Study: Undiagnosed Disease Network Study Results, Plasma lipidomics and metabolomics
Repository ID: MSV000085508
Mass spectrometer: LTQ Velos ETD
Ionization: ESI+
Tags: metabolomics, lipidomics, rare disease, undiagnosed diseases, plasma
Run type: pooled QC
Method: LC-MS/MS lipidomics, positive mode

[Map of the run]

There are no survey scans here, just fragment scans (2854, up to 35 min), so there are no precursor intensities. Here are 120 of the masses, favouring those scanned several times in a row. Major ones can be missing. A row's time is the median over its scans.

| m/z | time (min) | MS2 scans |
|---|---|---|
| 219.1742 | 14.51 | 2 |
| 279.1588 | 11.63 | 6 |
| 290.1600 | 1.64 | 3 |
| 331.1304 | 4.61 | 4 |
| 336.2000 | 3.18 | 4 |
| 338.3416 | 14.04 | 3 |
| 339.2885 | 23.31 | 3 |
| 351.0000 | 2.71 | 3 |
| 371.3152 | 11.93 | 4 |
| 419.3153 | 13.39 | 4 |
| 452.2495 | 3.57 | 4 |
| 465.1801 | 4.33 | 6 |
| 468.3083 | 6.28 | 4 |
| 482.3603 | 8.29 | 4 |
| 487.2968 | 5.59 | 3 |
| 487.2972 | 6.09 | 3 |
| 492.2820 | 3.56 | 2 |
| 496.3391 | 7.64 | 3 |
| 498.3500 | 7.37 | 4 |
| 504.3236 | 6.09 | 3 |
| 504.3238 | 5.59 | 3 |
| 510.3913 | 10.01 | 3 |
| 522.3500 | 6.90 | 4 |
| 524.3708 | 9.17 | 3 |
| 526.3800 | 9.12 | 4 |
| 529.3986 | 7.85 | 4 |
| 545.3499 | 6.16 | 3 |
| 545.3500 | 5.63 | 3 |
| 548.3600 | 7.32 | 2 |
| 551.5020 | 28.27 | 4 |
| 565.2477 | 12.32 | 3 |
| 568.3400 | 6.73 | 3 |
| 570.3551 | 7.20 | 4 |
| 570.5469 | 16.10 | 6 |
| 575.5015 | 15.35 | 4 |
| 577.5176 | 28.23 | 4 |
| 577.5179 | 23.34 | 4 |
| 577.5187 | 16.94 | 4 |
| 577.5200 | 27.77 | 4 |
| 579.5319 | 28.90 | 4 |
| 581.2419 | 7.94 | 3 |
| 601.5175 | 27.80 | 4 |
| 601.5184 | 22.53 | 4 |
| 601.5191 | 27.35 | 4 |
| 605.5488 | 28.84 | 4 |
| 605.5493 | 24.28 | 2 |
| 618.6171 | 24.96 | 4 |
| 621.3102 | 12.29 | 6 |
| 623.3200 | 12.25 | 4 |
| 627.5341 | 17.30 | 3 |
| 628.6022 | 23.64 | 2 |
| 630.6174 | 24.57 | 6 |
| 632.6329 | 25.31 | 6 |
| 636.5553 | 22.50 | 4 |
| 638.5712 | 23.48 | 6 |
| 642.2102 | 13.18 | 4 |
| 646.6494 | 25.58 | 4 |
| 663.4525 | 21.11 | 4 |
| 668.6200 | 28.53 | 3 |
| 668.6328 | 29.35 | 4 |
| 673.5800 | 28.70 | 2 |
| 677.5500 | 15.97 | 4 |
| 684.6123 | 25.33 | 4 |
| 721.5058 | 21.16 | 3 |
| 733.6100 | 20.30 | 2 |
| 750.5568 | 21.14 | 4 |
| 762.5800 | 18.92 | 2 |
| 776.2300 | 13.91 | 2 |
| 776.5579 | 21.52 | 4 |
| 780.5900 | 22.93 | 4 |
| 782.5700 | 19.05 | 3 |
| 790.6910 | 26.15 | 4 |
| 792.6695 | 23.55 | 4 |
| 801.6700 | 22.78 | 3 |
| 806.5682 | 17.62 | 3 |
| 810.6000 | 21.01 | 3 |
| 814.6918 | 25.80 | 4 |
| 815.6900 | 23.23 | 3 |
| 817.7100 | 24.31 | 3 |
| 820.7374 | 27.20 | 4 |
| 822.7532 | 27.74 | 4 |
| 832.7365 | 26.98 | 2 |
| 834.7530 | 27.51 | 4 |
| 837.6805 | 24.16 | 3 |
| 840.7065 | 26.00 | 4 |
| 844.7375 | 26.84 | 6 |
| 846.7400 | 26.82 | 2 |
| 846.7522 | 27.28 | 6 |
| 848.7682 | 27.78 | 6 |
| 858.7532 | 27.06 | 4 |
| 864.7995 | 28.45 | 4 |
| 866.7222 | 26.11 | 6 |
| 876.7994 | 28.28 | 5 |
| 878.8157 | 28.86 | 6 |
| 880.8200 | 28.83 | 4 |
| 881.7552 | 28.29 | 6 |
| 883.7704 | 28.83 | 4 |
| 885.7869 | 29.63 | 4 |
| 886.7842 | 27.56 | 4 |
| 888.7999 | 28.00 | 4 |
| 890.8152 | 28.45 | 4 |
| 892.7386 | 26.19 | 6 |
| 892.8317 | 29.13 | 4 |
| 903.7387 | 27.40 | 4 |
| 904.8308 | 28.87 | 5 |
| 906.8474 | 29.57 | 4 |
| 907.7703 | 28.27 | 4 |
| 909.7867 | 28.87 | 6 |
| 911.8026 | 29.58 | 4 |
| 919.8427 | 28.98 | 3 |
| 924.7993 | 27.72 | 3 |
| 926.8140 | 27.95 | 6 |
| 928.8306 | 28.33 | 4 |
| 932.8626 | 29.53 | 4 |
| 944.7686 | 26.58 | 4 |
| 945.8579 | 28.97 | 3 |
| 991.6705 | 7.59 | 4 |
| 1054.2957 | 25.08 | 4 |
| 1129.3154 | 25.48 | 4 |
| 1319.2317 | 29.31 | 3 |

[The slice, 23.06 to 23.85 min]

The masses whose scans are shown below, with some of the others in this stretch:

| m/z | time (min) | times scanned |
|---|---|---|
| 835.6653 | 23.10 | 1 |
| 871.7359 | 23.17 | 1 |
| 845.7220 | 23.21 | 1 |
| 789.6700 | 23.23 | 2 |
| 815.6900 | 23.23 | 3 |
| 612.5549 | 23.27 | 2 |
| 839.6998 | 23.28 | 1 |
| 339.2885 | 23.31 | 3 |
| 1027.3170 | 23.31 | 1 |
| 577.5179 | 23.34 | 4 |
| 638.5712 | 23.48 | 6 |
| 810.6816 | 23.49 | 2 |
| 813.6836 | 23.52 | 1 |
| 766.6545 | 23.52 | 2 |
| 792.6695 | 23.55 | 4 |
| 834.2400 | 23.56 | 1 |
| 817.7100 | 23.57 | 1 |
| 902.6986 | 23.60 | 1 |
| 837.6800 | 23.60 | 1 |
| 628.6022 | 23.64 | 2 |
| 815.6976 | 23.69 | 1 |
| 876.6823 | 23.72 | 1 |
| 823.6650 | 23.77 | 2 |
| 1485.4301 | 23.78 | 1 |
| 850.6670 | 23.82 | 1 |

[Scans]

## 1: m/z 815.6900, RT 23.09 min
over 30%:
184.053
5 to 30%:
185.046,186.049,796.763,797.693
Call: Best ion formula, uncertain: C47H94N2O6P+. What was isolated is the M+2 isotope of that ion.

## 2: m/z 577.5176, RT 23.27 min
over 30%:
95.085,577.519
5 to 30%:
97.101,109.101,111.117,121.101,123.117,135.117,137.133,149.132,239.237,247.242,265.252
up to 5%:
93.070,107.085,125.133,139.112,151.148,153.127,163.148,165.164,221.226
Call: Composition C37H69O4+; not identified further. Likely class: Glycerolipids.
Annotated peaks:
- 577.519 = C37H69O4+ precursor
- 265.252 = C18H33O+
- 247.242 = C18H31+
- 239.237 = C16H31O+
- 221.226 = C16H29+
- 165.164 = C12H21+
- 163.148 = C12H19+
- 153.127 = C10H17O+
- 151.148 = C11H19+
- 149.132 = C11H17+
- 139.112 = C9H15O+
- 137.133 = C10H17+
- 135.117 = C10H15+
- 125.133 = C9H17+
- 123.117 = C9H15+
- 121.101 = C9H13+
- 111.117 = C8H15+
- 109.101 = C8H13+
- 107.085 = C8H11+
- 97.101 = C7H13+
- 95.085 = C7H11+
- 93.070 = C7H9+

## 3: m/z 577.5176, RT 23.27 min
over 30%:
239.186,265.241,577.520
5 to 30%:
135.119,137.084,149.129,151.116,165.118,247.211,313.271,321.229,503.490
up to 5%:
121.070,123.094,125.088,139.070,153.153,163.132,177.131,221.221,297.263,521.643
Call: Composition C37H69O4+; not identified further. A better scan would help confirm this. Much of the strong signal is not assigned to this ion.

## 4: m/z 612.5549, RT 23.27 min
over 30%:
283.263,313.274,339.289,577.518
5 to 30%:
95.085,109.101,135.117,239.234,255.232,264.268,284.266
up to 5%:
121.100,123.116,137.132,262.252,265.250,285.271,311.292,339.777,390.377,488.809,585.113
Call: Lipid: DG 16:0_18:1 (C37H70O5, [M+NH4]+).
Annotated peaks:
- 577.518 = C37H69O4+ (H2O + NH3 lost)
- 339.289 = C21H39O3+
- 313.274 = C19H37O3+
- 283.263 = C18H35O2+
- 264.268 = C18H34N+
- 255.232 = C16H31O2+
- 135.117 = C10H15+
- 121.100 = C9H13+
- 109.101 = C8H13+
- 95.085 = C7H11+

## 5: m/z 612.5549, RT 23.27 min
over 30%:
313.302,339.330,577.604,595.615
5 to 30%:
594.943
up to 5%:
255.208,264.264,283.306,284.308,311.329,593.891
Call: Best ion formula, uncertain: C37H74NO5+. Much of the strong signal is not assigned to this ion.

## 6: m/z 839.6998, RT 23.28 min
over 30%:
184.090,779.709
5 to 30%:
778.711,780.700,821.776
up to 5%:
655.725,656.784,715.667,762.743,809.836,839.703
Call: Best ion formula, uncertain: C49H96N2O6P+. A better scan would help confirm this. Much of the strong signal is not assigned to this ion.

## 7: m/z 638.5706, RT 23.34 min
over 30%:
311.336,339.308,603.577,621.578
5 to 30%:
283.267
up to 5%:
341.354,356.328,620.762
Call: Likely inorganic or metal-containing ion.

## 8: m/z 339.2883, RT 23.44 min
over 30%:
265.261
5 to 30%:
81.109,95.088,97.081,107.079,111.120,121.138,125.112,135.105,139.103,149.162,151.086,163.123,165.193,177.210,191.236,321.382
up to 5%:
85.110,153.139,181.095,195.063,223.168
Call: Best ion formula, uncertain: C21H39O3+. A better scan would help confirm this. Much of the strong signal is not assigned to this ion.

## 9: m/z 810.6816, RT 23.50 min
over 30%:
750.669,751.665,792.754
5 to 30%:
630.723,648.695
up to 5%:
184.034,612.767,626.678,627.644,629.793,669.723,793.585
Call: Best ion formula, uncertain: C48H92NO8+. A better scan would help confirm this. Much of the strong signal is not assigned to this ion.

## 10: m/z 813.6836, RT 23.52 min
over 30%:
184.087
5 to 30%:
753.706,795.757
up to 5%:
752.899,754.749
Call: Best ion formula, uncertain: C47H94N2O6P+. A better scan would help confirm this.

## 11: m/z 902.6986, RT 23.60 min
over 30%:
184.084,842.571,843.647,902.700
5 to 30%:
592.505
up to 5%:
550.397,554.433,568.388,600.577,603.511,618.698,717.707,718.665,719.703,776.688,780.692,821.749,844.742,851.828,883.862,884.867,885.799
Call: Best ion formula, uncertain: C54H97NO7P+. A better scan would help confirm this.

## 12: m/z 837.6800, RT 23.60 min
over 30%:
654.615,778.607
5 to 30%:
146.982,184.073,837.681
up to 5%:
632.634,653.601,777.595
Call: Likely the lipid SM 42:1;O2 (C47H95N2O6P, [M+Na]+).
Annotated peaks:
- 837.681 = C47H95N2NaO6P+ precursor
- 778.607 = C44H86NNaO6P+ (C3H9N lost)
- 654.615 = C42H81NNaO2+
- 146.982 = C2H5NaO4P+

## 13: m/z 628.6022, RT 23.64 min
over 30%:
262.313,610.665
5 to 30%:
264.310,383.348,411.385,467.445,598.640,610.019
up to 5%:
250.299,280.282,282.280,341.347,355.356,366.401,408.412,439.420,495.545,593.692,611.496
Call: Likely inorganic or metal-containing ion. A better scan would help confirm this.

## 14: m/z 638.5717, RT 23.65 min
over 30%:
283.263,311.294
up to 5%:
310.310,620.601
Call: Best ion formula, uncertain: C39H76NO5+.
Annotated peaks:
- 311.294 = C20H39O2+
- 283.263 = C18H35O2+

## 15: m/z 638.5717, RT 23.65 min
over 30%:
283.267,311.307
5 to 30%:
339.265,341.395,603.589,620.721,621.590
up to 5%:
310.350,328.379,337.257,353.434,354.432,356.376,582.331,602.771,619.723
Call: Best ion formula, uncertain: C39H76NO5+. A better scan would help confirm this. Much of the strong signal is not assigned to this ion.

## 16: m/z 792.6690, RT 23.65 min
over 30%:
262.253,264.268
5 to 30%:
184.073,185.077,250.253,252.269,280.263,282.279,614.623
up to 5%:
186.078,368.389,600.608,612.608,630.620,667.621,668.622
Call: Tentatively the lipid HexCer 42:2;O2 (C48H91NO8, [M+H-H2O]+).
Annotated peaks:
- 614.623 = C42H80NO+
- 282.279 = C18H36NO+
- 280.263 = C18H34NO+
- 264.268 = C18H34N+
- 262.253 = C18H32N+
- 252.269 = C17H34N+
- 250.253 = C17H32N+

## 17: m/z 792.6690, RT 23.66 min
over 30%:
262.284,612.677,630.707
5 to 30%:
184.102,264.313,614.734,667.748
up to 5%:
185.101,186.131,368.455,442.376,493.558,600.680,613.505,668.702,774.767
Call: Composition C48H90NO7+; not identified further. A better scan would help confirm this.

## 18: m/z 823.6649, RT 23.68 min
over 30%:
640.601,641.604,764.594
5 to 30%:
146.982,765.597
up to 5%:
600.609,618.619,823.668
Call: Ion C46H93N2NaO6P+, likely [M+Na]+ of C46H93N2O6P; structure open. Likely class: Sphingolipids.
Annotated peaks:
- 823.668 = C46H93N2NaO6P+ precursor
- 764.594 = C43H84NNaO6P+ (C3H9N lost)
- 146.982 = C2H5NaO4P+

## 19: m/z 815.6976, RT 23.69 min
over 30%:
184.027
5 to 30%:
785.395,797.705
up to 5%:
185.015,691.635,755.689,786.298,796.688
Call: Best ion formula, uncertain: C47H96N2O6P+. A better scan would help confirm this.

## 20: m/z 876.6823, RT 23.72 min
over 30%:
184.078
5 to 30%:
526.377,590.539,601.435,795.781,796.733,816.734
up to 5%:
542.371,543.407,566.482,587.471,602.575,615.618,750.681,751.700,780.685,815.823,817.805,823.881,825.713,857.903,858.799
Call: Best ion formula, uncertain: C52H95NO7P+. Much of the strong signal is not assigned to this ion.

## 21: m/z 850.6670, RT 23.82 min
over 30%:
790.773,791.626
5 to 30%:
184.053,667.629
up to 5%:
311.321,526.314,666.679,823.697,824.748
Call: Best ion formula, uncertain: C50H93NO7P+. A better scan would help confirm this.

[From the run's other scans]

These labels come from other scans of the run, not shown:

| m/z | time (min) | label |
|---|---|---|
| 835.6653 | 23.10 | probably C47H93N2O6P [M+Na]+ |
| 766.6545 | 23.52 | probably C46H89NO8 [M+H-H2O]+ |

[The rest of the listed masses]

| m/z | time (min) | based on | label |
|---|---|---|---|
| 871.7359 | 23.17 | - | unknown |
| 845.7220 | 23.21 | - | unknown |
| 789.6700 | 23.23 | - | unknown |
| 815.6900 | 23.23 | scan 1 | perhaps an isotope peak of C47H94N2O6P+ |
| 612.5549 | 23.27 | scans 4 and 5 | DG 16:0_18:1, C37H70O5 [M+NH4]+ |
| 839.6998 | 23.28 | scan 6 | tentatively C49H96N2O6P+ (the spectrum may be mixed) |
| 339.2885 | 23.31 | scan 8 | tentatively C21H39O3+ (the spectrum may be mixed) |
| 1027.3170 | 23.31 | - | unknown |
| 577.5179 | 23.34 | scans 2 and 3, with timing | probably [M+H-H2O]+ of the molecule that gives 612.5549 (DG 16:0_18:1) |
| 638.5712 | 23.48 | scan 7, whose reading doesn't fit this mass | unknown |
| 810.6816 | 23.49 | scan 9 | tentatively C48H92NO8+ (the spectrum may be mixed) |
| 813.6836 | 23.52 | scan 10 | tentatively C47H94N2O6P+ |
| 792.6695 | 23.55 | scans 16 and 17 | tentatively HexCer 42:2;O2, C48H91NO8 [M+H-H2O]+ |
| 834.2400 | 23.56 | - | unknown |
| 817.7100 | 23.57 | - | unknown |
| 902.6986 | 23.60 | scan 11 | tentatively C54H97NO7P+ |
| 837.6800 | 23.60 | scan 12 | likely SM 42:1;O2, C47H95N2O6P [M+Na]+ |
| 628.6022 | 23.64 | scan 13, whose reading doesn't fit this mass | unknown |
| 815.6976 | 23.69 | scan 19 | tentatively C47H96N2O6P+ |
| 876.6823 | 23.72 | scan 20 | tentatively C52H95NO7P+ (the spectrum may be mixed) |
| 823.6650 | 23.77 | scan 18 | probably C46H93N2O6P [M+Na]+ |
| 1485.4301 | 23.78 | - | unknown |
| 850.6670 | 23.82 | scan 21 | tentatively C50H93NO7P+ |

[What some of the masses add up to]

- At 23.27 min, 2 masses probably come from one molecule, DG 16:0_18:1 (C37H70O5): 612.5549 [M+NH4]+ and 577.5179 [M+H-H2O]+.